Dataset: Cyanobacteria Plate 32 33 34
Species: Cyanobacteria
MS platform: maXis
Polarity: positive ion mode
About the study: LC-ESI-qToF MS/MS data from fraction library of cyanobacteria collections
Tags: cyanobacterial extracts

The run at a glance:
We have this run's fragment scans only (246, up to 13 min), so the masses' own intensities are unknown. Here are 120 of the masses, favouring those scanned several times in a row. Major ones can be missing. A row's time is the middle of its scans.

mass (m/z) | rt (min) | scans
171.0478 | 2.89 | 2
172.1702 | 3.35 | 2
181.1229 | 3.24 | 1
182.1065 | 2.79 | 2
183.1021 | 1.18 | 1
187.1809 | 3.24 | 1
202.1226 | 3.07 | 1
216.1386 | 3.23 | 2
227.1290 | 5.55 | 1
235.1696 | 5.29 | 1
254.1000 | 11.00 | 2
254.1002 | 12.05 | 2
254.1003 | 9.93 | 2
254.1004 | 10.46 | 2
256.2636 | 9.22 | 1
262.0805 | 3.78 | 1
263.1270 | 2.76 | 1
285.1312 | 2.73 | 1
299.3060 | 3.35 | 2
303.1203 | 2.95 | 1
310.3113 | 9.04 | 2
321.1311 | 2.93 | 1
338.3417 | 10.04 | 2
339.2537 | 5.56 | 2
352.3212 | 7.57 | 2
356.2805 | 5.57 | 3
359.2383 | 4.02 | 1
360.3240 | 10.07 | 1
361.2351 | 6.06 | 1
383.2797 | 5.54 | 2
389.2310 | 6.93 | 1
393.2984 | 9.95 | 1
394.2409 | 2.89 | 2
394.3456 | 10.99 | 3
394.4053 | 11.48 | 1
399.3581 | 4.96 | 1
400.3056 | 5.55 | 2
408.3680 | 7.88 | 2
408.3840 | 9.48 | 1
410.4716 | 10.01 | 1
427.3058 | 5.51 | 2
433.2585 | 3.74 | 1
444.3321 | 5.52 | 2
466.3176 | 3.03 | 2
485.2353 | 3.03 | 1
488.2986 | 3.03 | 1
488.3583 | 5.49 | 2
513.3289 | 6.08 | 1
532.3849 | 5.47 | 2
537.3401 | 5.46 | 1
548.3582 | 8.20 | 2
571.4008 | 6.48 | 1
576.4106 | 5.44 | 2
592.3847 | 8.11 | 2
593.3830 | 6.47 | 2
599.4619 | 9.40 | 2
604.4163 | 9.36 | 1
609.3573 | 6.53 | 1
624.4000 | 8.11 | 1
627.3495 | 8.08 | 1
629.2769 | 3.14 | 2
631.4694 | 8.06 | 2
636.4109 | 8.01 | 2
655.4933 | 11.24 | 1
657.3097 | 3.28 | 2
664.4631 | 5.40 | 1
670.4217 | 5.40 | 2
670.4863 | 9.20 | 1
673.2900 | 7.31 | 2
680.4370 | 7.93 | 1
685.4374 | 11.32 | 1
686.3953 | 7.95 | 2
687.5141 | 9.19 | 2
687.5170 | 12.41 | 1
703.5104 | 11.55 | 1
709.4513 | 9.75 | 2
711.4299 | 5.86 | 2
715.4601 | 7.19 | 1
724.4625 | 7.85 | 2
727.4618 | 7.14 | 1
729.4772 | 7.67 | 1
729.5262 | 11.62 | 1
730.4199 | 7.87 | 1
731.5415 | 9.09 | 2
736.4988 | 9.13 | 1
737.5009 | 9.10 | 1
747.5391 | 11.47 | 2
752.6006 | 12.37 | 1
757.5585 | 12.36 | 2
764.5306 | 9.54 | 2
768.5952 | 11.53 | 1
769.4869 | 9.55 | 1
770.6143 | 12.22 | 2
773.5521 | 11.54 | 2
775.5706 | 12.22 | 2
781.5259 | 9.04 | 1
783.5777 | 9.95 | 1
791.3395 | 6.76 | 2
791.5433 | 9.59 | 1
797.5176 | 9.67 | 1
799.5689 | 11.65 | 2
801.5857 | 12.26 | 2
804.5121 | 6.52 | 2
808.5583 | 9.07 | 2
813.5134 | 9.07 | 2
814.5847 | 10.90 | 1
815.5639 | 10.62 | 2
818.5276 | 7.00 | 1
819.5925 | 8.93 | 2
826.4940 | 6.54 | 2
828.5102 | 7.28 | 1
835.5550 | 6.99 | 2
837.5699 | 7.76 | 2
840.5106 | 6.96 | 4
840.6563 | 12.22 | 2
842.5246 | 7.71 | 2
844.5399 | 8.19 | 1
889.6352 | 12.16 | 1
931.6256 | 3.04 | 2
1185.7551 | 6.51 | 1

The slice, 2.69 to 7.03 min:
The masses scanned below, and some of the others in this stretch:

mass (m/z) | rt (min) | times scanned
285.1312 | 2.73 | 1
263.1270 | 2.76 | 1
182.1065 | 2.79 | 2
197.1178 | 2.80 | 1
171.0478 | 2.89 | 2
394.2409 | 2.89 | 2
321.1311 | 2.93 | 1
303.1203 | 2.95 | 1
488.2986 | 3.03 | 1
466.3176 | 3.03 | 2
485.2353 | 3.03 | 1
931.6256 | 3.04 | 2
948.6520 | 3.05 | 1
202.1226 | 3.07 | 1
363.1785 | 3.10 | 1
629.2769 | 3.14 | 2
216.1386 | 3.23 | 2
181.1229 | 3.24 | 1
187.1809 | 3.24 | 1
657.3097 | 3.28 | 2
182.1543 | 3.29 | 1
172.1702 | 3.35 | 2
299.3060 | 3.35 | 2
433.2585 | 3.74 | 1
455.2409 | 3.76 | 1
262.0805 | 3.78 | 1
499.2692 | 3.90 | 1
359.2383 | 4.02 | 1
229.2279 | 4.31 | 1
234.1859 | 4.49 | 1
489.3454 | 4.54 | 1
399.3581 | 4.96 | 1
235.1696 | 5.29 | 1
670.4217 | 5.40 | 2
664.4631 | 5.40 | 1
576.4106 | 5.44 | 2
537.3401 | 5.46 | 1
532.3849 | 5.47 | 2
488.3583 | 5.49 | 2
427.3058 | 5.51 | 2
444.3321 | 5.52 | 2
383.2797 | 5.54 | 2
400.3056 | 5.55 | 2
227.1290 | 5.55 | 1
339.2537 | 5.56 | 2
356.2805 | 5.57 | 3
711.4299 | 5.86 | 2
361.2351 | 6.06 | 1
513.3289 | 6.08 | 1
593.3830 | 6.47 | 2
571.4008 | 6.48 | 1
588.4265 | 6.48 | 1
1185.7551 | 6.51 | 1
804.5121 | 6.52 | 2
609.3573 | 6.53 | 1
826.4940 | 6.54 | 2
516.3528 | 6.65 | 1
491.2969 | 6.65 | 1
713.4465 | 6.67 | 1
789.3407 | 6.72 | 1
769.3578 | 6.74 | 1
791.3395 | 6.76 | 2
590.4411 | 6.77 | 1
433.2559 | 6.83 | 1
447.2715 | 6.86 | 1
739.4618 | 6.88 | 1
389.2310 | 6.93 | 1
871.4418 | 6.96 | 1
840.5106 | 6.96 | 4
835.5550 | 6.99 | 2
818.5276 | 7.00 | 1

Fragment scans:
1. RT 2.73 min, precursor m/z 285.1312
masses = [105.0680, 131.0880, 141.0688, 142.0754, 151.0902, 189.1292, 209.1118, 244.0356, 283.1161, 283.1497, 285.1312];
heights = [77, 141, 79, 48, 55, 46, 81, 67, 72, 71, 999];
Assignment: Tentative composition C12H22NaO6+. A better scan would help confirm this.

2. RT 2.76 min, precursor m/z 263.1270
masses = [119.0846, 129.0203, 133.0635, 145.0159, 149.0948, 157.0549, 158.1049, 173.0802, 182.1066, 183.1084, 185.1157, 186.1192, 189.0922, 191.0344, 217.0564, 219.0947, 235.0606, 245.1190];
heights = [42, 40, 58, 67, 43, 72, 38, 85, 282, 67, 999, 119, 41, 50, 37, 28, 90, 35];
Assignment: Tentative composition C15H19O4+. A better scan would help confirm this.

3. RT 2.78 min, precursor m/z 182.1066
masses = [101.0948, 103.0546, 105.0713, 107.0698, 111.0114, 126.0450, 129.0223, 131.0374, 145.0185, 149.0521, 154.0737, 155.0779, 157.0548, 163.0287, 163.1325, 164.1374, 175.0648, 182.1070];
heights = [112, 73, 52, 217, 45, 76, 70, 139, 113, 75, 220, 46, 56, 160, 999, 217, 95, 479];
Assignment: Fragments with one fitting formula: 103.0546 C8H7+.

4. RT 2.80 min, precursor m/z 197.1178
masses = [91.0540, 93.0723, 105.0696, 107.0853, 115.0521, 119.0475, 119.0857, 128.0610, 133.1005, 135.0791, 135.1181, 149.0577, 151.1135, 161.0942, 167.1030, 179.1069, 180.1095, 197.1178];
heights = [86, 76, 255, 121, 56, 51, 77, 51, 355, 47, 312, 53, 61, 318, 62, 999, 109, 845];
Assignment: [M+H]+ of C11H16O3, probably Loliolide, CC1(C)CC(O)CC2(C)OC(=O)C=C12. A better scan would help confirm this.
Annotated peaks:
  91.0540: C7H7+
  105.0696: C8H9+
  107.0853: C8H11+
  119.0857: C9H11+
  133.1005: C10H13+
  179.1069: C11H15O2+
  197.1178: C11H17O3+ precursor
Structure candidates for C11H16O3 [M+H]+, most likely first:
  Loliolide, CC1(C)CC(O)CC2(C)OC(=O)C=C12 (0.82)
  something else (0.18)

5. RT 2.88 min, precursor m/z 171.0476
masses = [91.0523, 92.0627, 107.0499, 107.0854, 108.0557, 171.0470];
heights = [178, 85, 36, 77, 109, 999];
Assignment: Likely formula C8H10O2S ([M+H]+, ion C8H11O2S+).

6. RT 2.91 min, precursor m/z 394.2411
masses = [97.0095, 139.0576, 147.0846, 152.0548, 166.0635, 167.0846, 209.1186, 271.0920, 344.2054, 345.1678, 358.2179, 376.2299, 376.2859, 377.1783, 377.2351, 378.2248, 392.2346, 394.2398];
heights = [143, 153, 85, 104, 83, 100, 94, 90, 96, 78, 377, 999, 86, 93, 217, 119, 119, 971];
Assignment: Tentative composition C22H36NO3S+. A better scan would help confirm this.
Annotated peaks:
  97.0095: C5H5S+
  139.0576: C8H11S+
  147.0846: C7H15OS+
  167.0846: C13H11+
  344.2054: C21H30NOS+
  358.2179: C22H32NOS+
  376.2299: C22H34NO2S+
  394.2398: C22H36NO3S+ precursor

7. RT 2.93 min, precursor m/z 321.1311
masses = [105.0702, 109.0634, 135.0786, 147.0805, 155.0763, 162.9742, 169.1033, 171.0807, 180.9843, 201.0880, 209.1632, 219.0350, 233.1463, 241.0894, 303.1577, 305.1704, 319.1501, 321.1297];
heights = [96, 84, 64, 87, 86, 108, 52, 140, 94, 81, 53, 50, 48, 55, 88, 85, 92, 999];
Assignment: Tentative composition C15H22NaO6+. A better scan would help confirm this.

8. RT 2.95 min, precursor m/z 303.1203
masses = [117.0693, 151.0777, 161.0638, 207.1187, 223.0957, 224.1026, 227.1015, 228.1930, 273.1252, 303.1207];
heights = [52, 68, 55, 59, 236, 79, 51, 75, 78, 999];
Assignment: Tentative composition C15H20NaO5+. This ion alone may not settle the call.

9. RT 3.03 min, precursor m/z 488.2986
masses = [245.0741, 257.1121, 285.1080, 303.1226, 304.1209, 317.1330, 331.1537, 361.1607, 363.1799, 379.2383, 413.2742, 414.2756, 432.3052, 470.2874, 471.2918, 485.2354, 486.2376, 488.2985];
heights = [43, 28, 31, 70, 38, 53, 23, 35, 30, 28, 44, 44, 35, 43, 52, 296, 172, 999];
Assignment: Composition C26H43NNaO6+; not identified further. A better scan would help confirm this.

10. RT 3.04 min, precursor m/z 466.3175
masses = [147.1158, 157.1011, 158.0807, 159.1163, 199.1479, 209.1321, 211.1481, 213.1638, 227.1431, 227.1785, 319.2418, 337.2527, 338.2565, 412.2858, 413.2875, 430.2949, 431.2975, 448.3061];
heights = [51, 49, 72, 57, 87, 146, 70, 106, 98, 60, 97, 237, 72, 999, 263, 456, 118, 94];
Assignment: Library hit: glycocholic acid; C26H43NO6; [M+H]+; C(=O)(CCC(C)C1CCC2C3C(O)CC4CC(O)CCC4(C)C3CC(O)C12C)NCC(=O)O.
Annotated peaks:
  157.1011: C12H13+
  158.0807: C7H12NO3+ (piece *C(C)CCC(=O)NCC(=O)O)
  159.1163: C12H15+
  199.1479: C15H19+
  209.1321: C16H17+
  211.1481: C16H19+
  213.1638: C16H21+
  227.1431: C16H19O+
  227.1785: C17H23+
  319.2418: C24H31+
  337.2527: C24H33O+
  412.2858: C26H38NO3+
  430.2949: C26H40NO4+
  448.3061: C26H42NO5+

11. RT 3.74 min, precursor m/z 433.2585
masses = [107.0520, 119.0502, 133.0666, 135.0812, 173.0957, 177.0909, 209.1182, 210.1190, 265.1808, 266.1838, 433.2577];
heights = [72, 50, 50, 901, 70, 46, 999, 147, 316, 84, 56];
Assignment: [M+H]+ of C25H36O6; best candidate, uncertain: CCCCOCC(O)COc1ccc(C(C)(C)c2ccc(OCC(O)CO)cc2)cc1.
Annotated peaks:
  135.0812: C9H11O+
  173.0957: C12H13O+
  177.0909: C11H13O2+
  209.1182: C12H17O3+
  265.1808: C16H25O3+
  433.2577: C25H37O6+ precursor
Structure candidates for C25H36O6 [M+H]+, most likely first:
  CCCCOCC(O)COc1ccc(C(C)(C)c2ccc(OCC(O)CO)cc2)cc1 (0.52)
  CC(C)COCC(O)COc1ccc(C(C)(C)c2ccc(OCC(O)CO)cc2)cc1 (in silico) (0.03)
  something else (0.45)

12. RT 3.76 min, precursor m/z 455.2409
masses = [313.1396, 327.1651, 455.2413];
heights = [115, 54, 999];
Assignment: Comes out with scan 11, and the two masses fit one molecule, C25H36O6, as [M+H]+ there and [M+Na]+ here. The ion is then C25H36NaO6+.
Annotated peaks:
  313.1396: C17H22NaO4+
  455.2413: C25H36NaO6+ precursor

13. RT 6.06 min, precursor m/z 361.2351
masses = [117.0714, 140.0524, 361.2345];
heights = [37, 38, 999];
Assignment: Tentative composition C20H34NaO4+. A better scan would help confirm this.

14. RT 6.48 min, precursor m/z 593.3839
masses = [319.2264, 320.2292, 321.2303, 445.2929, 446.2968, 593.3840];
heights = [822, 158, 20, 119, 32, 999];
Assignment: Likely formula C35H54O6 ([M+Na]+, ion C35H54NaO6+). This ion alone may not settle the call.

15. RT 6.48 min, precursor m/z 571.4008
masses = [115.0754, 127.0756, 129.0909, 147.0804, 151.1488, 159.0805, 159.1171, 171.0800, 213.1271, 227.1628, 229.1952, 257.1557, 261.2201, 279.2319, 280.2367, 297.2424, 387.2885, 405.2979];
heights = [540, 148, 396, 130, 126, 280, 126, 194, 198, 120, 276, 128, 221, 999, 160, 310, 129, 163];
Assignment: Appears at about the same time as scan 14, and the two masses fit one molecule, C35H54O6, as [M+Na]+ there and [M+H]+ here. The ion is then C35H55O6+.
Annotated peaks:
  115.0754: C6H11O2+
  127.0756: C7H11O2+
  129.0909: C7H13O2+
  147.0804: C10H11O+
  151.1488: C11H19+
  159.0805: C11H11O+
  159.1171: C12H15+
  171.0800: C12H11O+
  213.1271: C15H17O+
  227.1628: C13H23O3+
  229.1952: C17H25+
  261.2201: C18H29O+
  279.2319: C18H31O2+
  297.2424: C18H33O3+
  387.2885: C25H39O3+
  405.2979: C25H41O4+

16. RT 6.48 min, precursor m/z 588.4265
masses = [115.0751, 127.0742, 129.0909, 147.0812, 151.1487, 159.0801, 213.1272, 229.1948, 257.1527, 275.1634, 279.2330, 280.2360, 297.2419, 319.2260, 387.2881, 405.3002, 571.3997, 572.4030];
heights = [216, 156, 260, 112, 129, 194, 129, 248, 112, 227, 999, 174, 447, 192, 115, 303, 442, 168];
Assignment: Appears at about the same time as scan 14, and together they fit one molecule, C35H54O6, as [M+Na]+ there and [M+NH4]+ here. That would make the ion C35H58NO6+.
Annotated peaks:
  115.0751: C6H11O2+
  127.0742: C7H11O2+
  129.0909: C7H13O2+
  147.0812: C10H11O+
  151.1487: C11H19+
  159.0801: C11H11O+
  213.1272: C15H17O+
  229.1948: C17H25+
  257.1527: C17H21O2+
  275.1634: C17H23O3+
  279.2330: C18H31O2+
  297.2419: C18H33O3+
  319.2260: C20H31O3+
  387.2881: C25H39O3+
  405.3002: C25H41O4+
  571.3997: C35H55O6+

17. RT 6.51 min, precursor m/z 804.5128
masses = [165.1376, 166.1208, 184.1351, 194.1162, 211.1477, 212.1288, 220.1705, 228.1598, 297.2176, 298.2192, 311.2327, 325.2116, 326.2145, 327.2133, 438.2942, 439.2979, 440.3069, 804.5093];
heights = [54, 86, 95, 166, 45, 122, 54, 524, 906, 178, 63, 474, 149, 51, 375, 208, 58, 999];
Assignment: Likely formula C42H69N5O10 ([M+H]+, ion C42H70N5O10+).
Annotated peaks:
  165.1376: C10H17N2+
  211.1477: C16H19+
  212.1288: C11H18NO3+
  220.1705: C14H22NO+
  228.1598: C12H22NO3+
  297.2176: C16H29N2O3+
  311.2327: C17H31N2O3+
  325.2116: C17H29N2O4+
  804.5093: C42H70N5O10+ precursor
Structure candidates for C42H69N5O10 [M+H]+, most likely first:
  Viequeamide a, C#CCCCC1OC(=O)C(C(C)O)N=C(O)C(C(C)C)N(C)C(=O)C2CCCN2C(=O)C(C(C)CC)OC(=O)C(C(C)C)N(C)C(=O)C(C(C)C)N=C(O)C1(C)C (0.44)
  C#CCCCC1OC(=O)C(CC)NC(=O)C(C(C)C)N(C)C(=O)C2CCCN2C(=O)C(C(C)CC)OC(=O)C(C(C)C)N(C)C(=O)C(C(C)C)NC(=O)C1(C)CO (in silico) (0.05)
  something else (0.51)

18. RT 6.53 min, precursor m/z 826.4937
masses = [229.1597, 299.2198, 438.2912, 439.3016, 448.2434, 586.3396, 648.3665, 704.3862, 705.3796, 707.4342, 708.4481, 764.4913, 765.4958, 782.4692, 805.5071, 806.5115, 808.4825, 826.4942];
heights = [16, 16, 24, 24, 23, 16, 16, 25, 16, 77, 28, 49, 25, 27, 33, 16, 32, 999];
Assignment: Appears at about the same time as scan 17, and the two masses fit one molecule, C42H69N5O10, as [M+H]+ there and [M+Na]+ here. So this ion is probably C42H69N5NaO10+.
Annotated peaks:
  229.1597: C16H21O+
  764.4913: C41H67N5NaO7+
  808.4825: C42H67N5NaO9+
  826.4942: C42H69N5NaO10+ precursor

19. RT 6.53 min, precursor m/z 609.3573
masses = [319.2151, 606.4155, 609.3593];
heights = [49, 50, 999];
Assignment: Elutes with scan 14, and the two masses fit one molecule, C35H54O6, as [M+Na]+ there and [M+K]+ here. That would make the ion C35H54KO6+.

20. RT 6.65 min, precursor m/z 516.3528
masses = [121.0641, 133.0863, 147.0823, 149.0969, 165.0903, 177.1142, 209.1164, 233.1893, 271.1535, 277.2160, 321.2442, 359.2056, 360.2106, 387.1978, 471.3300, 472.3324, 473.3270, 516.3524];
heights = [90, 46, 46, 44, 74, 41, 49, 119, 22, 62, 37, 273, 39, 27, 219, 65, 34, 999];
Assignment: Tentative composition C27H50NO8+.
Annotated peaks:
  121.0641: C8H9O+
  149.0969: C10H13O+
  165.0903: C10H13O2+
  209.1164: C12H17O3+
  233.1893: C16H25O+
  271.1535: C14H23O5+
  277.2160: C18H29O2+
  321.2442: C20H33O3+
  359.2056: C18H31O7+
  471.3300: C26H47O7+
  516.3524: C27H50NO8+ precursor
Structure candidates for C27H46O8 [M+NH4]+, most likely first:
  CC(C)(C)CC(C)(C)c1ccc(OCCOCCOCCOCCOCCOCCOC=O)cc1 (in silico) (0.17)
  something else (0.83)

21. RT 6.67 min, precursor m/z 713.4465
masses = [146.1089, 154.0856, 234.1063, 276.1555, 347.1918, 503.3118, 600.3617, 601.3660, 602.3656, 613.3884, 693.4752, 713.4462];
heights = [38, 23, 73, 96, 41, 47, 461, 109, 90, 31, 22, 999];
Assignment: Likely formula C37H62N4O8 ([M+Na]+, ion C37H62N4NaO8+).
Annotated peaks:
  154.0856: C8H12NO2+
  234.1063: C6H17N3NaO5+
  613.3884: C35H53N2O7+
  713.4462: C37H62N4NaO8+ precursor
Structure candidates for C37H62N4O8 [M+Na]+, most likely first:
  Veraguamide G, C=CCCCC1OC(=O)C(C(C)C)N(C)C(=O)C2CCCN2C(=O)C(C(C)CC)OC(=O)C(C(C)C)N(C)C(=O)C(C(C)C)N=C(O)C1C (0.32)
  C=CCCCCC1OC(=O)C(C(C)C)N(C)C(=O)C2CCCN2C(=O)C(C(C)CC)OC(=O)C(C(C)C)NC(=O)C(C(C)C)NC(=O)C1C (in silico) (0.05)
  something else (0.63)

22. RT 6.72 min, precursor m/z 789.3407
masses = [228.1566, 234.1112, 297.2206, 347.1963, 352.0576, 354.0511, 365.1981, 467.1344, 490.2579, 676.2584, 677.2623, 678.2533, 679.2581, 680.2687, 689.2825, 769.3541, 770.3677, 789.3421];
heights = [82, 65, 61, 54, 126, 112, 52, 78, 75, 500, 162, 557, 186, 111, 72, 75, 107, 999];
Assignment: Tentative composition C37H59BrN4NaO8+. This ion alone may not settle the call.
Annotated peaks:
  228.1566: C10H23NNaO3+
  467.1344: C16H33BrN2NaO7+
  689.2825: C35H50BrN2O7+
  789.3421: C37H59BrN4NaO8+ precursor

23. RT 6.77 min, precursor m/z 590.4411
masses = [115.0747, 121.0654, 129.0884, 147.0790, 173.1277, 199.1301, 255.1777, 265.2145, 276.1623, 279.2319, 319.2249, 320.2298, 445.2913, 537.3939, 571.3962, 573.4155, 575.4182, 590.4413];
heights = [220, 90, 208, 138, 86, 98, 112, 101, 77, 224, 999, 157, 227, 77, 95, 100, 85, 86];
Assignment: Tentative composition C35H60NO6+.
Annotated peaks:
  115.0747: C6H11O2+
  121.0654: C8H9O+
  265.2145: C17H29O2+
  279.2319: C18H31O2+
  319.2249: C20H31O3+
  537.3939: C35H53O4+
  573.4155: C35H57O6+

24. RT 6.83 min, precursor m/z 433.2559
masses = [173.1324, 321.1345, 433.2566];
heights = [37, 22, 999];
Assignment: Tentative composition C25H37O6+. A better scan would help confirm this.
Annotated peaks:
  173.1324: C13H17+
  321.1345: C17H21O6+
  433.2566: C25H37O6+ precursor
Structure candidates for C25H36O6 [M+H]+, most likely first:
  CCCCOCC(O)COc1ccc(C(C)(C)c2ccc(OCC(O)CO)cc2)cc1 (0.32)
  something else (0.68)

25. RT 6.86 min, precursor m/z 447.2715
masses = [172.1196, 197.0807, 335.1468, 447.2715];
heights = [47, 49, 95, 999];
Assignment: Tentative composition C24H40NaO6+.
Annotated peaks:
  197.0807: C10H13O4+
  335.1468: C16H24NaO6+
  447.2715: C24H40NaO6+ precursor
Structure candidates for C24H40O6 [M+Na]+, most likely first:
  dioctan-2-yl 2,5-dioxocyclohexane-1,4-dicarboxylate, CCCCCCC(C)OC(=O)C1CC(=O)C(C(=O)OC(C)CCCCCC)CC1=O (0.10)
  dioctyl 3,6-dioxocyclohexane-1,2-dicarboxylate, CCCCCCCCOC(=O)C1C(=O)CCC(=O)C1C(=O)OCCCCCCCC (0.03)
  something else (0.87)

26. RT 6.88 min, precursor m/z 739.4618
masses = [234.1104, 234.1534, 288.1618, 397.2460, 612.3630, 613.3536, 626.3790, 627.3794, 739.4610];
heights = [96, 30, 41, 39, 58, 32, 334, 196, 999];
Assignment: Likely formula C39H64N4O8 ([M+Na]+, ion C39H64N4NaO8+).
Annotated peaks:
  234.1104: C11H17NNaO3+
  288.1618: C20H20N2+•
  739.4610: C39H64N4NaO8+ precursor
Structure candidates for C39H64N4O8 [M+Na]+, most likely first:
  Veraguamide E, C#CCCCC1OC(=O)C(C(C)C)N(C)C(=O)C2CCCN2C(=O)C(C(C)CC)OC(=O)C(C(C)CC)N(C)C(=O)C(C(C)CC)NC(=O)C1C (0.19)
  C#CCCCCC1OC(=O)C(C(C)C)N(C)C(=O)C2CCCN2C(=O)C(C(C)CC)OC(=O)C(C(C)CC)N(C)C(=O)C(C(C)C)NC(=O)C1C (in silico) (0.04)
  C#CCCCCC1OC(=O)C(C(C)CC)N(C)C(=O)C2CCCN2C(=O)C(C(C)CC)OC(=O)C(C(C)C)N(C)C(=O)C(C(C)C)NC(=O)C1C (in silico) (0.03)
  something else (0.74)

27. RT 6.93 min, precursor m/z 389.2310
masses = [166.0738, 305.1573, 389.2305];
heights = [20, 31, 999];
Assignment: Tentative composition C21H34NaO5+. A better scan would help confirm this.

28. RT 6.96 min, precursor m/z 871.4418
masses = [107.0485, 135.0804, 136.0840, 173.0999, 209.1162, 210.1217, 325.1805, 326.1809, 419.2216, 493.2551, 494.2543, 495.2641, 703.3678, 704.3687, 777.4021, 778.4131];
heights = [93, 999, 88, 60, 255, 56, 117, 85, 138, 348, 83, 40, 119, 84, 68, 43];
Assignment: Likely formula C54H62O10 ([M+H]+, ion C54H63O10+).
Annotated peaks:
  107.0485: C7H7O+
  135.0804: C9H11O+
  209.1162: C12H17O3+
  325.1805: C21H25O3+
  419.2216: C27H31O4+
  777.4021: C48H57O9+
Structure candidates for C54H62O10 [M+H]+, most likely first:
  CC(C)(c1ccc(O)cc1)c1ccc(OCC(O)COc2ccc(C(C)(C)c3ccc(OCC(O)COc4ccc(C(C)(C)c5ccc(OCC(O)CO)cc5)cc4)cc3)cc2)cc1 (in silico) (0.19)
  something else (0.81)

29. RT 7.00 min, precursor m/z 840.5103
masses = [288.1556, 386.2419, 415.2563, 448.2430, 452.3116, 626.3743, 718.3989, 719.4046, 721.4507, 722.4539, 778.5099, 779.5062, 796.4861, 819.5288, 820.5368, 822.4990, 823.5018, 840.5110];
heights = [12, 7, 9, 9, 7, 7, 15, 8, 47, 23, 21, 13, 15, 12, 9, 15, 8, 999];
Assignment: Likely formula C43H71N5O10 ([M+Na]+, ion C43H71N5NaO10+).
Annotated peaks:
  778.5099: C42H69N5NaO7+
  822.4990: C43H69N5NaO9+
  823.5018: C43H70N5NaO9+•
  840.5110: C43H71N5NaO10+ precursor

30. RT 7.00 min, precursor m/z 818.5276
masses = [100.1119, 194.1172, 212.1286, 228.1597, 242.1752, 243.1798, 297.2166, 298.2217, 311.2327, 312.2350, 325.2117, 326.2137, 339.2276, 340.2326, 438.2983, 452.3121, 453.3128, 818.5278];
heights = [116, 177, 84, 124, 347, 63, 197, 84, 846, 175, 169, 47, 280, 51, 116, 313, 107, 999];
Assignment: Appears at about the same time as scan 29, and the two masses fit one molecule, C43H71N5O10, as [M+Na]+ there and [M+H]+ here. That would make the ion C43H72N5O10+.
Annotated peaks:
  100.1119: C6H14N+
  194.1172: C11H16NO2+
  212.1286: C11H18NO3+
  228.1597: C12H22NO3+
  242.1752: C13H24NO3+
  297.2166: C16H29N2O3+
  311.2327: C17H31N2O3+
  325.2117: C17H29N2O4+
  339.2276: C18H31N2O4+
  452.3121: C24H42N3O5+
  818.5278: C43H72N5O10+ precursor

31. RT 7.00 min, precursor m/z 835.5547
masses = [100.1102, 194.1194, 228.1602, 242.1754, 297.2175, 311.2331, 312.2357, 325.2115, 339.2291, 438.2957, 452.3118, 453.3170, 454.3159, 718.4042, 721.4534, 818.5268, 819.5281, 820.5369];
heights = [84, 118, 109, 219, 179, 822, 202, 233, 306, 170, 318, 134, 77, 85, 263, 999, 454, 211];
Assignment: Appears at about the same time as scan 29, and the two masses fit one molecule, C43H71N5O10, as [M+Na]+ there and [M+NH4]+ here. So this ion is probably C43H75N6O10+.
Annotated peaks:
  228.1602: C12H22NO3+
  242.1754: C13H24NO3+
  297.2175: C16H29N2O3+
  311.2331: C17H31N2O3+
  438.2957: C23H40N3O5+
  452.3118: C24H42N3O5+
  818.5268: C43H72N5O10+

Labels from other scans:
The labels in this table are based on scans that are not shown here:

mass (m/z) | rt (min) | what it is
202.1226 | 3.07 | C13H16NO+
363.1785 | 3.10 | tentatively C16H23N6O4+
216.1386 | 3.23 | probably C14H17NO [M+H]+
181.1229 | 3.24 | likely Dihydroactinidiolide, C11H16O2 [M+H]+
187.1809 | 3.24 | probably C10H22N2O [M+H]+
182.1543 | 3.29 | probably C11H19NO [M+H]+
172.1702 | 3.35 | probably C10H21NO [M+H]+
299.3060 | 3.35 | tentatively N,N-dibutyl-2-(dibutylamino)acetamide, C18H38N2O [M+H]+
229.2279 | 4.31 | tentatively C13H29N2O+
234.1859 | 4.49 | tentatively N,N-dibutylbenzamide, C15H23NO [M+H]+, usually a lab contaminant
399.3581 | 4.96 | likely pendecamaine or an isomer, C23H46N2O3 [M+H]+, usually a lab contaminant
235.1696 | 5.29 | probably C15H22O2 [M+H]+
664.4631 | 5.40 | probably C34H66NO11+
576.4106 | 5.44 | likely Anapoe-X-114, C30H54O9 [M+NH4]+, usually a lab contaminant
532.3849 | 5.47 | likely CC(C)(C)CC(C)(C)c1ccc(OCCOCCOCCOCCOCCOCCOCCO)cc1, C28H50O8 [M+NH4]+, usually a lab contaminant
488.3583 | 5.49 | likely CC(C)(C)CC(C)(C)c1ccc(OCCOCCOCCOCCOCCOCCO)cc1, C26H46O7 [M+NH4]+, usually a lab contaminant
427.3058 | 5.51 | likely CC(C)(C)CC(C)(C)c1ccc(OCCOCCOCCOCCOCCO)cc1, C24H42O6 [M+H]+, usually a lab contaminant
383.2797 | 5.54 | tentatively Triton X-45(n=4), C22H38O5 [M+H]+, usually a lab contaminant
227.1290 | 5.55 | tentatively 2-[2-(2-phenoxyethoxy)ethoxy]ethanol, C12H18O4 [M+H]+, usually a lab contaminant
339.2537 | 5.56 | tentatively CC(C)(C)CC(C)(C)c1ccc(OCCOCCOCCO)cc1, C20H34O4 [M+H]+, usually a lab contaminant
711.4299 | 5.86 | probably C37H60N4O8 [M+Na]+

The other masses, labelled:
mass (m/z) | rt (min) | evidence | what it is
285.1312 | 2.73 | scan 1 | tentatively C12H22NaO6+
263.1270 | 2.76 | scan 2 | tentatively C15H19O4+
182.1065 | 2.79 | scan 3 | no label
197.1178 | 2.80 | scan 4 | likely Loliolide, C11H16O3 [M+H]+
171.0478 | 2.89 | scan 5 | probably C8H10O2S [M+H]+
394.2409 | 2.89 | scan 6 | tentatively C22H36NO3S+
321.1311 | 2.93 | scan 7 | tentatively C15H22NaO6+
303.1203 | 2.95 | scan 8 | tentatively C15H20NaO5+
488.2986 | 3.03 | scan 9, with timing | probably [M+Na]+ of the molecule that gives 466.3176 (putatively glycocholic acid)
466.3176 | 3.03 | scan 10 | putatively glycocholic acid, C26H43NO6 [M+H]+
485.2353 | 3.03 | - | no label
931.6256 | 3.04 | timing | probably [2M+H]+ of the molecule that gives 466.3176 (putatively glycocholic acid)
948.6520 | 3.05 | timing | probably [2M+NH4]+ of the molecule that gives 466.3176 (putatively glycocholic acid)
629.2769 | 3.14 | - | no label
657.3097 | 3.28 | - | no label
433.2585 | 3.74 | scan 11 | tentatively CCCCOCC(O)COc1ccc(C(C)(C)c2ccc(OCC(O)CO)cc2)cc1, C25H36O6 [M+H]+
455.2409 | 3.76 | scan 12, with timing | probably [M+Na]+ of the molecule that gives 433.2585 (C25H36O6)
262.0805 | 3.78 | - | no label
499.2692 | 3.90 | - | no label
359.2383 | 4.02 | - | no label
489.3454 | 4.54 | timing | probably [2M+Na]+ of the molecule that gives 234.1859 (tentatively N,N-dibutylbenzamide), usually a lab contaminant
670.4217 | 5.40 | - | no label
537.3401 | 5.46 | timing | probably [M+Na]+ of the molecule that gives 532.3849 (C28H50O8), usually a lab contaminant
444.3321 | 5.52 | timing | probably [M+NH4]+ of the molecule that gives 427.3058 (likely CC(C)(C)CC(C)(C)c1ccc(OCCOCCOCCOCCOCCO)cc1), usually a lab contaminant
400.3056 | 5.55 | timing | probably [M+NH4]+ of the molecule that gives 383.2797 (tentatively Triton X-45(n=4)), usually a lab contaminant
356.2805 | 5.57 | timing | probably [M+NH4]+ of the molecule that gives 339.2537 (tentatively CC(C)(C)CC(C)(C)c1ccc(OCCOCCOCCO)cc1), usually a lab contaminant
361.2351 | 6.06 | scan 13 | tentatively C20H34NaO4+
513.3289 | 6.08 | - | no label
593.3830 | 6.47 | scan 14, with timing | probably [M+Na]+ of the molecule that gives 588.4265 (C35H54O6)
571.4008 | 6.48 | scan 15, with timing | probably [M+H]+ of the molecule that gives 588.4265 (C35H54O6)
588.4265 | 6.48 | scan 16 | probably C35H54O6 [M+NH4]+
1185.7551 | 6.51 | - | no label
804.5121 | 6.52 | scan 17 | probably C42H69N5O10 [M+H]+
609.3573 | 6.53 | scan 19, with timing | probably [M+K]+ of the molecule that gives 588.4265 (C35H54O6)
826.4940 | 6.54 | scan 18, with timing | probably [M+Na]+ of the molecule that gives 804.5121 (C42H69N5O10)
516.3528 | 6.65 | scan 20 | tentatively C27H50NO8+
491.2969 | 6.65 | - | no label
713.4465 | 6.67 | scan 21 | probably C37H62N4O8 [M+Na]+
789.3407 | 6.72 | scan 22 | tentatively C37H59BrN4NaO8+
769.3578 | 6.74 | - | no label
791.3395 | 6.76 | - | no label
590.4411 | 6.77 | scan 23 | tentatively C35H60NO6+
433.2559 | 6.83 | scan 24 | tentatively C25H37O6+
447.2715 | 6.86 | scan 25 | tentatively C24H40NaO6+
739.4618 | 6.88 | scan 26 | probably C39H64N4O8 [M+Na]+
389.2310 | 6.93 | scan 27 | tentatively C21H34NaO5+
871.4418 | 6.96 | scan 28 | probably C54H62O10 [M+H]+
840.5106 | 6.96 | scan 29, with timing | probably [M+Na]+ of the molecule that gives 818.5276 (C43H71N5O10)
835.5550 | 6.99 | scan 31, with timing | probably [M+NH4]+ of the molecule that gives 818.5276 (C43H71N5O10)
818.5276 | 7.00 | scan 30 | probably C43H71N5O10 [M+H]+

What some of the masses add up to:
- At 3.03 min, 4 masses probably come from one molecule, putatively glycocholic acid (C26H43NO6): 466.3176 [M+H]+, 488.2986 [M+Na]+, 931.6256 [2M+H]+ and 948.6520 [2M+NH4]+.
- At 3.74 min, 2 masses probably come from one molecule, tentatively CCCCOCC(O)COc1ccc(C(C)(C)c2ccc(OCC(O)CO)cc2)cc1 (C25H36O6): 433.2585 [M+H]+ and 455.2409 [M+Na]+.
- At 4.49 min, 2 masses probably come from one molecule, tentatively N,N-dibutylbenzamide (C15H23NO), usually a lab contaminant: 234.1859 [M+H]+ and 489.3454 [2M+Na]+.
- At 5.47 min, 2 masses probably come from one molecule, likely CC(C)(C)CC(C)(C)c1ccc(OCCOCCOCCOCCOCCOCCOCCO)cc1 (C28H50O8), usually a lab contaminant: 532.3849 [M+NH4]+ and 537.3401 [M+Na]+.
- At 5.51 min, 2 masses probably come from one molecule, likely CC(C)(C)CC(C)(C)c1ccc(OCCOCCOCCOCCOCCO)cc1 (C24H42O6), usually a lab contaminant: 427.3058 [M+H]+ and 444.3321 [M+NH4]+.
- At 5.54 min, 2 masses probably come from one molecule, tentatively Triton X-45(n=4) (C22H38O5), usually a lab contaminant: 383.2797 [M+H]+ and 400.3056 [M+NH4]+.
- At 5.56 min, 2 masses probably come from one molecule, tentatively CC(C)(C)CC(C)(C)c1ccc(OCCOCCOCCO)cc1 (C20H34O4), usually a lab contaminant: 339.2537 [M+H]+ and 356.2805 [M+NH4]+.
- At 6.48 min, 4 masses probably come from one molecule, C35H54O6: 588.4265 [M+NH4]+, 571.4008 [M+H]+, 593.3830 [M+Na]+ and 609.3573 [M+K]+.
- At 6.52 min, 2 masses probably come from one molecule, C42H69N5O10: 804.5121 [M+H]+ and 826.4940 [M+Na]+.
- At 7.00 min, 3 masses probably come from one molecule, C43H71N5O10: 818.5276 [M+H]+, 840.5106 [M+Na]+ and 835.5550 [M+NH4]+.